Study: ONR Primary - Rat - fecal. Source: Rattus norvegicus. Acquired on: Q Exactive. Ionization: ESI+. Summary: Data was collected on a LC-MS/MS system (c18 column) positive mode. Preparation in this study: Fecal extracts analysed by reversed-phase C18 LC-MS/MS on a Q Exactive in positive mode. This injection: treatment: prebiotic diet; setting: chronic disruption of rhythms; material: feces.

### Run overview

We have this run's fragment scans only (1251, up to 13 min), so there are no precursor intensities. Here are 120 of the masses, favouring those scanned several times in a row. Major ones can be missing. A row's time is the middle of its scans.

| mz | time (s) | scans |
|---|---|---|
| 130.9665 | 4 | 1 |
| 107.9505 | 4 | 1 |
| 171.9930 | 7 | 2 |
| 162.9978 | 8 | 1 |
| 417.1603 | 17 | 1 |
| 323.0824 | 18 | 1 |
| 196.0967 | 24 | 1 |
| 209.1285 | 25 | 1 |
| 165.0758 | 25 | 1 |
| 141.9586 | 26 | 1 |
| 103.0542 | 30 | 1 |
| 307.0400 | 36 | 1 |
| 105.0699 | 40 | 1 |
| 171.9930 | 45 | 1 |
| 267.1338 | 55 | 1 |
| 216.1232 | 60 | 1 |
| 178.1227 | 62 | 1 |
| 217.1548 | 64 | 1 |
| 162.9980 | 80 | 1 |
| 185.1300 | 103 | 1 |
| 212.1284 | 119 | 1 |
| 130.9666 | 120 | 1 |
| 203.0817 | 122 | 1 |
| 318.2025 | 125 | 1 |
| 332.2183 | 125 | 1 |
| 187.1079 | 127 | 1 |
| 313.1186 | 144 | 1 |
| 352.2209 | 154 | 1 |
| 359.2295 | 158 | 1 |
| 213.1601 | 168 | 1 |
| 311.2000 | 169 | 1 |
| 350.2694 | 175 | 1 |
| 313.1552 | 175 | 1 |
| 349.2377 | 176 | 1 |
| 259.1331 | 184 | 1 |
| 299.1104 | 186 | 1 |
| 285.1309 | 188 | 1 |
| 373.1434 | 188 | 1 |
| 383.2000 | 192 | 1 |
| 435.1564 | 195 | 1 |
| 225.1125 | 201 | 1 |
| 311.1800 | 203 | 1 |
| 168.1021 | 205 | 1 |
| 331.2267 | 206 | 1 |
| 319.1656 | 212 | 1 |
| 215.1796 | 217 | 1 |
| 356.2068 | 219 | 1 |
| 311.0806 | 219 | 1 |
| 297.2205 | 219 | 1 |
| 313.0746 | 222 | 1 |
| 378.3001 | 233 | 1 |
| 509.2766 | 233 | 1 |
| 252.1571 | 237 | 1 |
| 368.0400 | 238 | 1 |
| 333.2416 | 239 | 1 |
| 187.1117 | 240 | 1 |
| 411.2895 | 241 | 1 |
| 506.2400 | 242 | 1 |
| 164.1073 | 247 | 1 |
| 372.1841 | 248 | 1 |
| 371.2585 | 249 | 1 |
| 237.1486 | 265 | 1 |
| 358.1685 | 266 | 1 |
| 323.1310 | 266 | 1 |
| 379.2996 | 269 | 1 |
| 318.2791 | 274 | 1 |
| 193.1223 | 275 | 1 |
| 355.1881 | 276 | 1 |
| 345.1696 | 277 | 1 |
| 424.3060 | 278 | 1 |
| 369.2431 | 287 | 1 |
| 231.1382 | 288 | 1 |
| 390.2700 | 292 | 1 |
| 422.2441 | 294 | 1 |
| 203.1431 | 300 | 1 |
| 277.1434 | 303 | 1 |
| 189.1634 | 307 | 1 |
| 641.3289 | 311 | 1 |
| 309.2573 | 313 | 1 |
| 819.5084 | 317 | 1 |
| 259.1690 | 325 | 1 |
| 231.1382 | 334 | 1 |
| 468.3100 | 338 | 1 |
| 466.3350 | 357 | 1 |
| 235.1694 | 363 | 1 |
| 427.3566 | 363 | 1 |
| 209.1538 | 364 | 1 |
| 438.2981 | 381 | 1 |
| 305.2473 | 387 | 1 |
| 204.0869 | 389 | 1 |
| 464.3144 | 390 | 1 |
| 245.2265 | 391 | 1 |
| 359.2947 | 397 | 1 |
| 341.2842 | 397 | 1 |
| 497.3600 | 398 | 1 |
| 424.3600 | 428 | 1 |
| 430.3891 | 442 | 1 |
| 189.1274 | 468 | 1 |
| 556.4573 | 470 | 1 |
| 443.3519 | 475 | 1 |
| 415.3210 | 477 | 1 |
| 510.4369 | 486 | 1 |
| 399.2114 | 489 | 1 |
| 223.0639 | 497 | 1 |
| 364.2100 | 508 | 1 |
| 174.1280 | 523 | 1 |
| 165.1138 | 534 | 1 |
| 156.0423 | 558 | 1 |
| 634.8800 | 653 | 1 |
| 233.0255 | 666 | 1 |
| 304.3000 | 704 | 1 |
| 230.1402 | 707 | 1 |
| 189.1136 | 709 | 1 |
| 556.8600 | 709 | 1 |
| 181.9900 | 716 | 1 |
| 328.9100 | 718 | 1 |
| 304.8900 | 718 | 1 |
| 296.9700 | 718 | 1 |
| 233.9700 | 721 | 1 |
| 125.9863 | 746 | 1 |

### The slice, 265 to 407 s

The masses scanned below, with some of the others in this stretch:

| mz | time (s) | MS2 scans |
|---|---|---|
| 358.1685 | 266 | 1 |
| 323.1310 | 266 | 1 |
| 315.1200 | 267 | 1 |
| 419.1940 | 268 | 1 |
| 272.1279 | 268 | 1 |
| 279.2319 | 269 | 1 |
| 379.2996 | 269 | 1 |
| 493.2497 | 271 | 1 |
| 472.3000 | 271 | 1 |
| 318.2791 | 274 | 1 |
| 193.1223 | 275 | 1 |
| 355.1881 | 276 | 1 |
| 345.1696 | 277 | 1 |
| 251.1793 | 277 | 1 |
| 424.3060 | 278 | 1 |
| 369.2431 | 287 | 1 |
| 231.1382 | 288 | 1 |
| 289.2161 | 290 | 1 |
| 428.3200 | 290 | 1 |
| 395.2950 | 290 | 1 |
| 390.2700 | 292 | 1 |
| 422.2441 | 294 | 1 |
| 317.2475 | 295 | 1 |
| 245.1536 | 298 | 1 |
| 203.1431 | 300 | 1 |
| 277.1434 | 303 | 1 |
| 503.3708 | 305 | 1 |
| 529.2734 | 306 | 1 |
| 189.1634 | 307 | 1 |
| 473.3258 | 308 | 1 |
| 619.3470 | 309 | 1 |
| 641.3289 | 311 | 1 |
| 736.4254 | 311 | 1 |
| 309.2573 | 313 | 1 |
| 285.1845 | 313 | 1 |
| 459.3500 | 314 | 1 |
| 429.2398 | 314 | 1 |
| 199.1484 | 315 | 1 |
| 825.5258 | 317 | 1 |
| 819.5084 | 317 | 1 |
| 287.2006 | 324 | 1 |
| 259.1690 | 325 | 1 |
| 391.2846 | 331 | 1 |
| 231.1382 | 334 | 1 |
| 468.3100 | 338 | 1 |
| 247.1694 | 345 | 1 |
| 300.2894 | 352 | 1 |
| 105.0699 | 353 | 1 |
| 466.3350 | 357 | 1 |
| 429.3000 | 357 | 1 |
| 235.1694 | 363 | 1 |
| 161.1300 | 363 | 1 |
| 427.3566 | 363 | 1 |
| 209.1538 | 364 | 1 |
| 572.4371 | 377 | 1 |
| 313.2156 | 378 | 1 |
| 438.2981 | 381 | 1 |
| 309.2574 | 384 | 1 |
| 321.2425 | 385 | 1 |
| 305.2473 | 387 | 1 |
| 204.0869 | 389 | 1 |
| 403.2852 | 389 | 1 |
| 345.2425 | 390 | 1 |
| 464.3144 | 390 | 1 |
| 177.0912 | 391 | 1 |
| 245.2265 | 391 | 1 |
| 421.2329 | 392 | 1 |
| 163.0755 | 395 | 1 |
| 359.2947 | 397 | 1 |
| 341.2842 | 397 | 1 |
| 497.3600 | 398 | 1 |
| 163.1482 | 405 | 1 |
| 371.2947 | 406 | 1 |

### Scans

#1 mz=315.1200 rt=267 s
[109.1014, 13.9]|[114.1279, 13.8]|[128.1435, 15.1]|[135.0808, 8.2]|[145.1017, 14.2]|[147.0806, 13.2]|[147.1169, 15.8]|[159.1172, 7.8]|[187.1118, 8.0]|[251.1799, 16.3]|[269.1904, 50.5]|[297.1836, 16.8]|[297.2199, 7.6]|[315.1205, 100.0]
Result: Fragments with one fitting formula: 159.1172 C12H15+, 147.1169 C11H15+, 145.1017 C11H13+, 135.0808 C9H11O+, 128.1435 C8H18N+, 114.1279 C7H16N+, 109.1014 C8H13+.

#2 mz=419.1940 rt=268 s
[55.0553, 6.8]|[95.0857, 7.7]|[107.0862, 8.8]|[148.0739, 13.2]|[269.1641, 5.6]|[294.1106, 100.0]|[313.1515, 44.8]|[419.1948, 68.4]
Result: Likely formula C23H28N2O4 ([M+Na]+, ion C23H28N2NaO4+). (p = 0.79).
Assigned peaks:
  m/z 55.0553 C4H7+
  m/z 95.0857 C7H11+
  m/z 107.0862 C8H11+
  m/z 148.0739 C7H11NNaO+
  m/z 294.1106 C16H17NNaO3+
  m/z 313.1515 C16H22N2NaO3+
  m/z 419.1948 C23H28N2NaO4+ (precursor)

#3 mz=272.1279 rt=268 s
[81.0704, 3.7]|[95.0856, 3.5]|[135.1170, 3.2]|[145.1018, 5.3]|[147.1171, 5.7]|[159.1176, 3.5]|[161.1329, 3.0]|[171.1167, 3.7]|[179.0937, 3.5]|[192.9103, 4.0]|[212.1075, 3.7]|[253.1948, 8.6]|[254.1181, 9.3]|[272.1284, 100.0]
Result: Likely formula C16H17NO3 ([M+H]+, ion C16H18NO3+). (p = 0.70).
Assigned peaks:
  m/z 81.0704 C6H9+
  m/z 95.0856 C7H11+
  m/z 135.1170 C10H15+
  m/z 145.1018 C11H13+
  m/z 147.1171 C11H15+
  m/z 159.1176 C12H15+
  m/z 171.1167 C13H15+
  m/z 179.0937 C10H13NO2+•
  m/z 212.1075 C14H14NO+ loss of C2H4O2
  m/z 254.1181 C16H16NO2+ loss of H2O
  m/z 272.1284 C16H18NO3+ (precursor)

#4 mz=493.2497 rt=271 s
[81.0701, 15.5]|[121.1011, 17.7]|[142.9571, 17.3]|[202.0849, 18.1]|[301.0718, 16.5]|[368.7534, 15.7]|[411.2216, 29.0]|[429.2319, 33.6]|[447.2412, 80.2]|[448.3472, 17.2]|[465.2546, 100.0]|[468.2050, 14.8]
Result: Mass differences fit CO to 465.2546. Fragments with one fitting formula: 121.1011 C9H13+, 81.0701 C6H9+.

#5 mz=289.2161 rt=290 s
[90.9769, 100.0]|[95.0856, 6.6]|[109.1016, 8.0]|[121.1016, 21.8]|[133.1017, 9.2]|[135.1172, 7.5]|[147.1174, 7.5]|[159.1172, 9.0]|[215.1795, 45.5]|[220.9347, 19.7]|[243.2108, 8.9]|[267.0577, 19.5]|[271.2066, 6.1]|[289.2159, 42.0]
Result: The ion is C19H29O2+. Some main peaks are unassigned, so the spectrum may be mixed.

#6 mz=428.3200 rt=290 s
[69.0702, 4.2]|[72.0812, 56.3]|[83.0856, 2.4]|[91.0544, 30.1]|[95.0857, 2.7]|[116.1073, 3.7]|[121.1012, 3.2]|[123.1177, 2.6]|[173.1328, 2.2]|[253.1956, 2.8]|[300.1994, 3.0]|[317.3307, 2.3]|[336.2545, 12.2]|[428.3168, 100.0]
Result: Fragments with one fitting formula: 121.1012 C9H13+, 116.1073 C6H14NO+, 91.0544 C7H7+, 72.0812 C4H10N+, 69.0702 C5H9+. Commonly read as 91.0544 (benzyl or tropylium), though other structures fit. Candidate ion formulas, none certain: C24H46NO3S+ 0.50.

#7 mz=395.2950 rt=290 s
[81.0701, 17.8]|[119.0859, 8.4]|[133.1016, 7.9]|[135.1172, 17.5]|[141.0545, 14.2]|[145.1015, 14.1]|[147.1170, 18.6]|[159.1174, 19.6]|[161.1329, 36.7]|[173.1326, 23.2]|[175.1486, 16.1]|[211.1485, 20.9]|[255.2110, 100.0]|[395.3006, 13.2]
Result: The ion is C27H39O2+. A better scan would help confirm this. (p = 0.91).
Assigned peaks:
  m/z 81.0701 C6H9+
  m/z 119.0859 C9H11+
  m/z 133.1016 C10H13+
  m/z 135.1172 C10H15+
  m/z 145.1015 C11H13+
  m/z 147.1170 C11H15+
  m/z 159.1174 C12H15+
  m/z 161.1329 C12H17+
  m/z 173.1326 C13H17+
  m/z 175.1486 C13H19+
  m/z 211.1485 C16H19+
  m/z 255.2110 C19H27+
Candidates for C27H40O3 [M+H-H2O]+, with the chance of each:
  Calcipotriol, C=C1C(=CC=C2CCCC3(C)C2CCC3C(C)C=CC(O)C2CC2)CC(O)CC1O: 26%
  other: 74%

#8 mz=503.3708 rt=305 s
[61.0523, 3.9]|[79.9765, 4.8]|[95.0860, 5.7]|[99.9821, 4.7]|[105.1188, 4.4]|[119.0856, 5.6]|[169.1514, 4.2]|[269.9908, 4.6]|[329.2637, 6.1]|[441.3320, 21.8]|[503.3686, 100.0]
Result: Fragments with one fitting formula: 119.0856 C9H11+, 95.0860 C7H11+.

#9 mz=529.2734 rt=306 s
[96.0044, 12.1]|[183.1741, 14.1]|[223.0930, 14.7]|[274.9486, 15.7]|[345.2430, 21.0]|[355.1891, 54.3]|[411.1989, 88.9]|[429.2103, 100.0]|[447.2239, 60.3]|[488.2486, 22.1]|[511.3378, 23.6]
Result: Candidate ion formulas, none certain: C23H42N2NaO10+ 0.12.

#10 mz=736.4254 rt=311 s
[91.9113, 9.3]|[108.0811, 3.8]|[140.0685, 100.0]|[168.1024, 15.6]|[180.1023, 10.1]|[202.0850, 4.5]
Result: Candidate ion formulas, none certain: C37H63NNaO12+ 0.20.

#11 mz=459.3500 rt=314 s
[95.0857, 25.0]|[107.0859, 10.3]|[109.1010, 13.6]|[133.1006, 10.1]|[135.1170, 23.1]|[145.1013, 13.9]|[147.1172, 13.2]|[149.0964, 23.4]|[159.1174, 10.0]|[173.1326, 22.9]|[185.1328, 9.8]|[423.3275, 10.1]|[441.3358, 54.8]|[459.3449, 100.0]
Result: Fragments with one fitting formula: 173.1326 C13H17+, 159.1174 C12H15+, 149.0964 C10H13O+, 147.1172 C11H15+, 145.1013 C11H13+, 135.1170 C10H15+, 109.1010 C8H13+, 107.0859 C8H11+, 95.0857 C7H11+.

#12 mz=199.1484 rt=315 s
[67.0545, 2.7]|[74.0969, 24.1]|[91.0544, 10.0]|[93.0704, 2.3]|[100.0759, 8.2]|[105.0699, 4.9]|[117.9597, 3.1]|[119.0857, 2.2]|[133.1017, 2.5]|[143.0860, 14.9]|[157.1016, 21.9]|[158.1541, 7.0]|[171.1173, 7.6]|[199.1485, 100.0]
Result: Best ion formula, uncertain: C15H19+. (p = 0.64).
Assigned peaks:
  m/z 67.0545 C5H7+
  m/z 91.0544 C7H7+
  m/z 93.0704 C7H9+
  m/z 105.0699 C8H9+ loss of C7H10
  m/z 119.0857 C9H11+ loss of C6H8
  m/z 133.1017 C10H13+ loss of C5H6
  m/z 143.0860 C11H11+ loss of C4H8
  m/z 157.1016 C12H13+ loss of C3H6
  m/z 171.1173 C13H15+ loss of C2H4
  m/z 199.1485 C15H19+ (precursor)

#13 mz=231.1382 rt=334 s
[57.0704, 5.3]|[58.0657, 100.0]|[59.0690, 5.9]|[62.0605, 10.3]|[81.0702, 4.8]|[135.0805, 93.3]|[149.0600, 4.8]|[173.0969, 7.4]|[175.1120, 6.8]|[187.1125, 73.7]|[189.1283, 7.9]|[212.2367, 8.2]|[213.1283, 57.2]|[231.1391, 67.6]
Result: The ion is C15H19O2+. (p = 1.00).
Assigned peaks:
  m/z 57.0704 C4H9+
  m/z 81.0702 C6H9+
  m/z 135.0805 C9H11O+ loss of C6H8O
  m/z 149.0600 C9H9O2+ loss of C6H10
  m/z 173.0969 C12H13O+ loss of C3H6O
  m/z 175.1120 C12H15O+ loss of C3H4O
  m/z 187.1125 C13H15O+ loss of C2H4O
  m/z 189.1283 C13H17O+ loss of C2H2O
  m/z 213.1283 C15H17O+ loss of H2O
  m/z 231.1391 C15H19O2+ (precursor)
Candidates for C15H20O3 [M+H-H2O]+, with the chance of each:
  Cc1ccc2c(c1C)OC(C)(CCC(=O)O)CC2: 13%
  other: 87%

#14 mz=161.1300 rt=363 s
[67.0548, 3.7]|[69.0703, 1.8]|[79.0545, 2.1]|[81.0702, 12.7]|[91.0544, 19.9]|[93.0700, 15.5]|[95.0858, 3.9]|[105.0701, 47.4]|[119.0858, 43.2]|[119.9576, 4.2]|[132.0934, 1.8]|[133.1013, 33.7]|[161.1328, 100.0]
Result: The ion is C12H17+. (p = 0.92).
Assigned peaks:
  m/z 67.0548 C5H7+ loss of C7H10
  m/z 79.0545 C6H7+ loss of C6H10
  m/z 81.0702 C6H9+ loss of C6H8
  m/z 91.0544 C7H7+ loss of C5H10
  m/z 93.0700 C7H9+ loss of C5H8
  m/z 95.0858 C7H11+ loss of C5H6
  m/z 105.0701 C8H9+ loss of C4H8
  m/z 119.0858 C9H11+ loss of C3H6
  m/z 133.1013 C10H13+ loss of C2H4
  m/z 161.1328 C12H17+ (precursor)

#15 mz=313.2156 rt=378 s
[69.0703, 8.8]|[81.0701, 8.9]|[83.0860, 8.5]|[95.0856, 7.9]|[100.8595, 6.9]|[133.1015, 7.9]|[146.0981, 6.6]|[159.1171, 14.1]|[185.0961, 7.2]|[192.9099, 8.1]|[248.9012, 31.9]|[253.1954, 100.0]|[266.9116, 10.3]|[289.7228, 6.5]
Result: Best ion formula, uncertain: C21H29O2+. A better scan would help confirm this. (p = 0.87).
Assigned peaks:
  m/z 69.0703 C5H9+
  m/z 81.0701 C6H9+
  m/z 83.0860 C6H11+
  m/z 95.0856 C7H11+
  m/z 133.1015 C10H13+
  m/z 159.1171 C12H15+
  m/z 185.0961 C13H13O+
  m/z 253.1954 C19H25+ loss of C2H4O2

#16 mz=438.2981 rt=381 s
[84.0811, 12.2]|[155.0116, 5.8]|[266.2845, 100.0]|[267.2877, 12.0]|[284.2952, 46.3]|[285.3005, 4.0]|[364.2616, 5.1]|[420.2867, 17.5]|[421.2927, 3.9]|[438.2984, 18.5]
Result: [M+H]+ of LPE O-16:1, C21H44NO6P; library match, given at the level the spectrum supports.
Assigned peaks:
  m/z 84.0811 C5H10N+
  m/z 155.0116 C3H8O5P+
  m/z 266.2845 C18H36N+
  m/z 284.2952 C18H38NO+
  m/z 364.2616 C18H39NO4P+ loss of C3H6O2
  m/z 420.2867 C21H43NO5P+ loss of H2O
  m/z 438.2984 C21H45NO6P+ (precursor)

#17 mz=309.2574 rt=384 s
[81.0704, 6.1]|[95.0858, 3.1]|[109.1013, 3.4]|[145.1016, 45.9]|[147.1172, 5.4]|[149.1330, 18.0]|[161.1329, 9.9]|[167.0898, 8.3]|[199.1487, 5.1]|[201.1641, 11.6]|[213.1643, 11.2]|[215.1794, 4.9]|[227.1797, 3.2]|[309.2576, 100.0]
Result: The ion is C23H33+. Possibly formed in the source. (p = 0.92).
Assigned peaks:
  m/z 81.0704 C6H9+
  m/z 95.0858 C7H11+
  m/z 109.1013 C8H13+
  m/z 145.1016 C11H13+
  m/z 147.1172 C11H15+
  m/z 149.1330 C11H17+
  m/z 161.1329 C12H17+
  m/z 199.1487 C15H19+
  m/z 201.1641 C15H21+
  m/z 213.1643 C16H21+ loss of C7H12
  m/z 215.1794 C16H23+ loss of C7H10
  m/z 227.1797 C17H23+ loss of C6H10
  m/z 309.2576 C23H33+ (precursor)

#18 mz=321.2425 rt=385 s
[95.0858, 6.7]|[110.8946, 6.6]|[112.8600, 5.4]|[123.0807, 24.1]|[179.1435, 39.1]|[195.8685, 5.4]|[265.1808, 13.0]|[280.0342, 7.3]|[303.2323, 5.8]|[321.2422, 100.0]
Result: The ion is C20H33O3+. (p = 1.00).
Assigned peaks:
  m/z 95.0858 C7H11+
  m/z 123.0807 C8H11O+
  m/z 179.1435 C12H19O+
  m/z 265.1808 C16H25O3+ loss of C4H8
  m/z 303.2323 C20H31O2+ loss of H2O
  m/z 321.2422 C20H33O3+ (precursor)

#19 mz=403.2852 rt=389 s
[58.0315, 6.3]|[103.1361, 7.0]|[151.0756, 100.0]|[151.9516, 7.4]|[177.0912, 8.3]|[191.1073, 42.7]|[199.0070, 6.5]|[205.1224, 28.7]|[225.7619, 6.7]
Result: The ion is C25H39O4+. (p = 1.00).
Assigned peaks:
  m/z 151.0756 C9H11O2+
  m/z 177.0912 C11H13O2+
  m/z 191.1073 C12H15O2+
  m/z 205.1224 C13H17O2+

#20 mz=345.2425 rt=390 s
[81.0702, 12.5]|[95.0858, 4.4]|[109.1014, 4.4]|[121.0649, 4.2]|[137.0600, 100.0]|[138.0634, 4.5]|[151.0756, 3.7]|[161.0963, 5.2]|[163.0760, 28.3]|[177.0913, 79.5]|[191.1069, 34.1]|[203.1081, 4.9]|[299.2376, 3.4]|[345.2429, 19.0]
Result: The ion is C22H33O3+. (p = 1.00).
Assigned peaks:
  m/z 81.0702 C6H9+
  m/z 95.0858 C7H11+
  m/z 109.1014 C8H13+
  m/z 121.0649 C8H9O+
  m/z 137.0600 C8H9O2+
  m/z 161.0963 C11H13O+
  m/z 163.0760 C10H11O2+
  m/z 177.0913 C11H13O2+
  m/z 191.1069 C12H15O2+
  m/z 345.2429 C22H33O3+ (precursor)

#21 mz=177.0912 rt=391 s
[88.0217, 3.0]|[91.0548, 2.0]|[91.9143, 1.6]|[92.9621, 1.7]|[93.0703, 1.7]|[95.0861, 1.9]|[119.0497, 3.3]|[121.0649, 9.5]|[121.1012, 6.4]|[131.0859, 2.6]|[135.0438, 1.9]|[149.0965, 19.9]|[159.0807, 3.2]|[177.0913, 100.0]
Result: The ion is C11H13O2+. (p = 1.00).
Assigned peaks:
  m/z 91.0548 C7H7+ loss of C4H6O2
  m/z 93.0703 C7H9+ loss of C4H4O2
  m/z 95.0861 C7H11+ loss of C4H2O2
  m/z 119.0497 C8H7O+ loss of C3H6O
  m/z 121.0649 C8H9O+ loss of C3H4O
  m/z 121.1012 C9H13+ loss of C2O2
  m/z 131.0859 C10H11+ loss of CH2O2
  m/z 135.0438 C8H7O2+ loss of C3H6
  m/z 149.0965 C10H13O+ loss of CO
  m/z 159.0807 C11H11O+ loss of H2O
  m/z 177.0913 C11H13O2+ (precursor)

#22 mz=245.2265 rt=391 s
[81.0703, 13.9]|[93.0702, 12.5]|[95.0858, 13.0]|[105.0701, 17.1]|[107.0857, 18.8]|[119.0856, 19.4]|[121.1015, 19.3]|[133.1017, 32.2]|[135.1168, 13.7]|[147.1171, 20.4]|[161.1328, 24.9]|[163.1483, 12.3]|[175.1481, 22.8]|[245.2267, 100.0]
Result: The ion is C18H29+. (p = 1.00).
Assigned peaks:
  m/z 81.0703 C6H9+
  m/z 93.0702 C7H9+
  m/z 95.0858 C7H11+
  m/z 105.0701 C8H9+
  m/z 107.0857 C8H11+
  m/z 119.0856 C9H11+
  m/z 121.1015 C9H13+
  m/z 133.1017 C10H13+
  m/z 135.1168 C10H15+
  m/z 147.1171 C11H15+ loss of C7H14
  m/z 161.1328 C12H17+ loss of C6H12
  m/z 163.1483 C12H19+ loss of C6H10
  m/z 175.1481 C13H19+ loss of C5H10
  m/z 245.2267 C18H29+ (precursor)

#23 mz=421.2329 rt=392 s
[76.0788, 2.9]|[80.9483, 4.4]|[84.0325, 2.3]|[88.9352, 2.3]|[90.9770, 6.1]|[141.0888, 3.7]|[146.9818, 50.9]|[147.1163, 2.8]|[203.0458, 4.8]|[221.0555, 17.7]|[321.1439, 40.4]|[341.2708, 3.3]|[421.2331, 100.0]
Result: Likely formula C18H39O7P ([M+Na]+, ion C18H39NaO7P+). (p = 0.99). Likely class: Organic phosphoric acids and derivatives.
Assigned peaks:
  m/z 141.0888 C6H14NaO2+
  m/z 146.9818 C2H5NaO4P+
  m/z 147.1163 C11H15+
  m/z 221.0555 C6H15NaO5P+
  m/z 321.1439 C12H27NaO6P+
  m/z 421.2331 C18H39NaO7P+ (precursor)
Candidates for C18H39O7P [M+Na]+, with the chance of each:
  Tri(butoxyethyl)phosphate, CCCCOCCOP(=O)(OCCOCCCC)OCCOCCCC: 17%
  other: 83%

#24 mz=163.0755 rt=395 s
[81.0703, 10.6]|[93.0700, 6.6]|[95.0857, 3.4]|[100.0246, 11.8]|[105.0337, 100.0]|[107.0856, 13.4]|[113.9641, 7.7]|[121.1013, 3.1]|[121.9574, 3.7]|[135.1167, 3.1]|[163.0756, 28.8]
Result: The ion is C10H11O2+. (p = 0.98).
Assigned peaks:
  m/z 81.0703 C6H9+ loss of C4H2O2
  m/z 93.0700 C7H9+ loss of C3H2O2
  m/z 105.0337 C7H5O+ loss of C3H6O
  m/z 107.0856 C8H11+ loss of C2O2
  m/z 163.0756 C10H11O2+ (precursor)

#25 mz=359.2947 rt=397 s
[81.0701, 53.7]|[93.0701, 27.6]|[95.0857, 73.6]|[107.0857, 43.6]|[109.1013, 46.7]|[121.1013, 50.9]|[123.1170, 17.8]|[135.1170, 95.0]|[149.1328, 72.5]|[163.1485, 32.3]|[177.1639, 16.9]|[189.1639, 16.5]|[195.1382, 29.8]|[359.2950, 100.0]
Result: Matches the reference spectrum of Lithocholic acid. Formula C24H40O3, ion [M+H-H2O]+, structure CC(CCC(=O)O)C1CCC2C3CCC4CC(O)CCC4(C)C3CCC12C. Belongs to Lipids and lipid-like molecules / Steroids and steroid derivatives.
Assigned peaks:
  m/z 81.0701 C6H9+
  m/z 93.0701 C7H9+
  m/z 95.0857 C7H11+
  m/z 107.0857 C8H11+
  m/z 109.1013 C8H13+
  m/z 121.1013 C9H13+
  m/z 123.1170 C9H15+
  m/z 135.1170 C10H15+
  m/z 149.1328 C11H17+
  m/z 163.1485 C12H19+
  m/z 177.1639 C13H21+
  m/z 189.1639 C14H21+
  m/z 195.1382 C12H19O2+
  m/z 359.2950 C24H39O2+ (precursor)

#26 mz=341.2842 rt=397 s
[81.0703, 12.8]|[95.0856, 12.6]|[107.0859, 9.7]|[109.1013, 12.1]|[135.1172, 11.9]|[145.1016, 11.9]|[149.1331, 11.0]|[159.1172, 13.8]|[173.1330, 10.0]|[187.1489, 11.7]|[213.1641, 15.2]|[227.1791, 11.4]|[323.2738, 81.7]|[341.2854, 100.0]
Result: Comes out with scan 25, and the two masses fit one molecule, C24H40O3, as [M+H-H2O]+ there and [M+H-2H2O]+ here. That would make the ion C24H37O+.
Assigned peaks:
  m/z 81.0703 C6H9+
  m/z 95.0856 C7H11+
  m/z 107.0859 C8H11+
  m/z 109.1013 C8H13+
  m/z 135.1172 C10H15+
  m/z 145.1016 C11H13+
  m/z 149.1331 C11H17+
  m/z 159.1172 C12H15+
  m/z 173.1330 C13H17+
  m/z 187.1489 C14H19+
  m/z 213.1641 C16H21+
  m/z 227.1791 C17H23+
  m/z 323.2738 C24H35+ loss of H2O
  m/z 341.2854 C24H37O+ (precursor)
Candidates, with the chance of each:
  CC(CCC=O)C1CCC2C3CCC4CC(O)CCC4(C)C3=CCC12C as [M+H-H2O]+: 4%
  CC(=O)CCCC1CCC2C3CC=C4CC(O)CCC4(C)C3CCC12C as [M+H-H2O]+: 3%
  Lithocholic acid, CC(CCC(=O)O)C1CCC2C3CCC4CC(O)CCC4(C)C3CCC12C as [M+H-2H2O]+: 3%
  other: 90%

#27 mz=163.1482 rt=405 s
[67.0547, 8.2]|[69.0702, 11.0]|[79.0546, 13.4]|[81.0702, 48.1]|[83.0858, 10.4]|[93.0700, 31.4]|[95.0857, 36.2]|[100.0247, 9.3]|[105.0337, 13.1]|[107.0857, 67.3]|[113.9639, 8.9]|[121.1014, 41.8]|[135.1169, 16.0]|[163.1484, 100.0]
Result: The ion is C12H19+. (p = 0.99).
Assigned peaks:
  m/z 67.0547 C5H7+ loss of C7H12
  m/z 69.0702 C5H9+ loss of C7H10
  m/z 79.0546 C6H7+ loss of C6H12
  m/z 81.0702 C6H9+ loss of C6H10
  m/z 83.0858 C6H11+ loss of C6H8
  m/z 93.0700 C7H9+ loss of C5H10
  m/z 95.0857 C7H11+ loss of C5H8
  m/z 107.0857 C8H11+ loss of C4H8
  m/z 121.1014 C9H13+ loss of C3H6
  m/z 135.1169 C10H15+ loss of C2H4
  m/z 163.1484 C12H19+ (precursor)

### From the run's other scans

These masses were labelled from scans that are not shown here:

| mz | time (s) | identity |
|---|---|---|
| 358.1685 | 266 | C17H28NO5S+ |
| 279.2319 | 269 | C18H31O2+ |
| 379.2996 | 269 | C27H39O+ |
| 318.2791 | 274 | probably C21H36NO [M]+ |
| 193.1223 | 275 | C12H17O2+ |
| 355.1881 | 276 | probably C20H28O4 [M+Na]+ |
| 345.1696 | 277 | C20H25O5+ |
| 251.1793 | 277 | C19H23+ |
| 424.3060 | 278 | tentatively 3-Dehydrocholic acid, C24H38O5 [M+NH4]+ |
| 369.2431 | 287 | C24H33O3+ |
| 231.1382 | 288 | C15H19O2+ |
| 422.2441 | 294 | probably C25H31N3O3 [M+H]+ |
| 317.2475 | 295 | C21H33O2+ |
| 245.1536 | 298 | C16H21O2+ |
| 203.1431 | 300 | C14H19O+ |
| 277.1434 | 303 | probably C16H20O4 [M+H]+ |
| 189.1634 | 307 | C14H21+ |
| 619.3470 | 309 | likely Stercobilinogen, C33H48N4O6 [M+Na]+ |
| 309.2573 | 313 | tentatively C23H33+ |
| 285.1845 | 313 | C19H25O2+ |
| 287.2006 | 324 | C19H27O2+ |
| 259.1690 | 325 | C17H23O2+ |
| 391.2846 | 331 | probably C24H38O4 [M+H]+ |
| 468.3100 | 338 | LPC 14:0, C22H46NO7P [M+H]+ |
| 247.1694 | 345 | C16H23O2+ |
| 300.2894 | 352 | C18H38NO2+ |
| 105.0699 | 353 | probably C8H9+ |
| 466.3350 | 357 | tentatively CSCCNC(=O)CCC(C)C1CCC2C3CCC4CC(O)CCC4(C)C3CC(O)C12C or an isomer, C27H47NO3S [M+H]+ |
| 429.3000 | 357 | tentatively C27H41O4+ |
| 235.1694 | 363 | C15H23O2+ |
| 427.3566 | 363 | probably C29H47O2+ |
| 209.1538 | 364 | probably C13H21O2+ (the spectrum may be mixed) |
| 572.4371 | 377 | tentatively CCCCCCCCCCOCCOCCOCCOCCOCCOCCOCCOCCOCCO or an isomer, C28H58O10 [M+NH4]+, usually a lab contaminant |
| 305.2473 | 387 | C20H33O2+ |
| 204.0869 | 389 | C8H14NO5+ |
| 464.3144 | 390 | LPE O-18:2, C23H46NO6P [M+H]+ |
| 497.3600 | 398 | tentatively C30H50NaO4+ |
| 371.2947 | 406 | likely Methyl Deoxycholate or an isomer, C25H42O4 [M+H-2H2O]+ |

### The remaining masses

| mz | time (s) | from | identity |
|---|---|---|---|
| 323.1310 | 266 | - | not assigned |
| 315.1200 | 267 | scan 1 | not assigned |
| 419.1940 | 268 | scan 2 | probably C23H28N2O4 [M+Na]+ |
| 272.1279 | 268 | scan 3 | probably C16H17NO3 [M+H]+ |
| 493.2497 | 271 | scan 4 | not assigned |
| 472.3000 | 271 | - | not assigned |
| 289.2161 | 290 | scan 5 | probably C19H29O2+ (the spectrum may be mixed) |
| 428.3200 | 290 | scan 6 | not assigned |
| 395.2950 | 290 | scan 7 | probably C27H39O2+ |
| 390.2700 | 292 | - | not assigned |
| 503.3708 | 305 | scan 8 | not assigned |
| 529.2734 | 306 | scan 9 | not assigned |
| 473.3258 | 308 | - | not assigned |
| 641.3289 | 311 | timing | probably [M+2Na-H]+ of the molecule that gives 619.3470 (likely Stercobilinogen) |
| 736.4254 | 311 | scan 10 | not assigned |
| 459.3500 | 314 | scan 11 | not assigned |
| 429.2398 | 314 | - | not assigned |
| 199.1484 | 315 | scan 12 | tentatively C15H19+ |
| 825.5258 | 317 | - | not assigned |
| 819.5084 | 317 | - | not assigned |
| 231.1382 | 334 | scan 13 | C15H19O2+ |
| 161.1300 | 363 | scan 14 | C12H17+ |
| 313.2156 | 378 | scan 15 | tentatively C21H29O2+ |
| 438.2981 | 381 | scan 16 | putatively LPE O-16:1, C21H44NO6P [M+H]+ |
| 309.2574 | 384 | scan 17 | probably C23H33+ |
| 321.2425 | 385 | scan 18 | C20H33O3+ |
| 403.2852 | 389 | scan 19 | C25H39O4+ |
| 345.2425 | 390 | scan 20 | C22H33O3+ |
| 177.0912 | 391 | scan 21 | C11H13O2+ |
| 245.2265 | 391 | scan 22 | C18H29+ |
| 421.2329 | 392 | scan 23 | probably C18H39O7P [M+Na]+ |
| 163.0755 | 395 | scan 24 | C10H11O2+ |
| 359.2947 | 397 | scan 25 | putatively Lithocholic acid, C24H40O3 [M+H-H2O]+ |
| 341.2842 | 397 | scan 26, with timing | probably [M+H-2H2O]+ of the molecule that gives 359.2947 (putatively Lithocholic acid) |
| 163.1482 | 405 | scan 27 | C12H19+ |

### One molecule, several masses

- At 309 s, 2 masses probably come from one molecule, likely Stercobilinogen (C33H48N4O6): 619.3470 [M+Na]+ and 641.3289 [M+2Na-H]+.
- At 397 s, 2 masses probably come from one molecule, putatively Lithocholic acid (C24H40O3): 359.2947 [M+H-H2O]+ and 341.2842 [M+H-2H2O]+.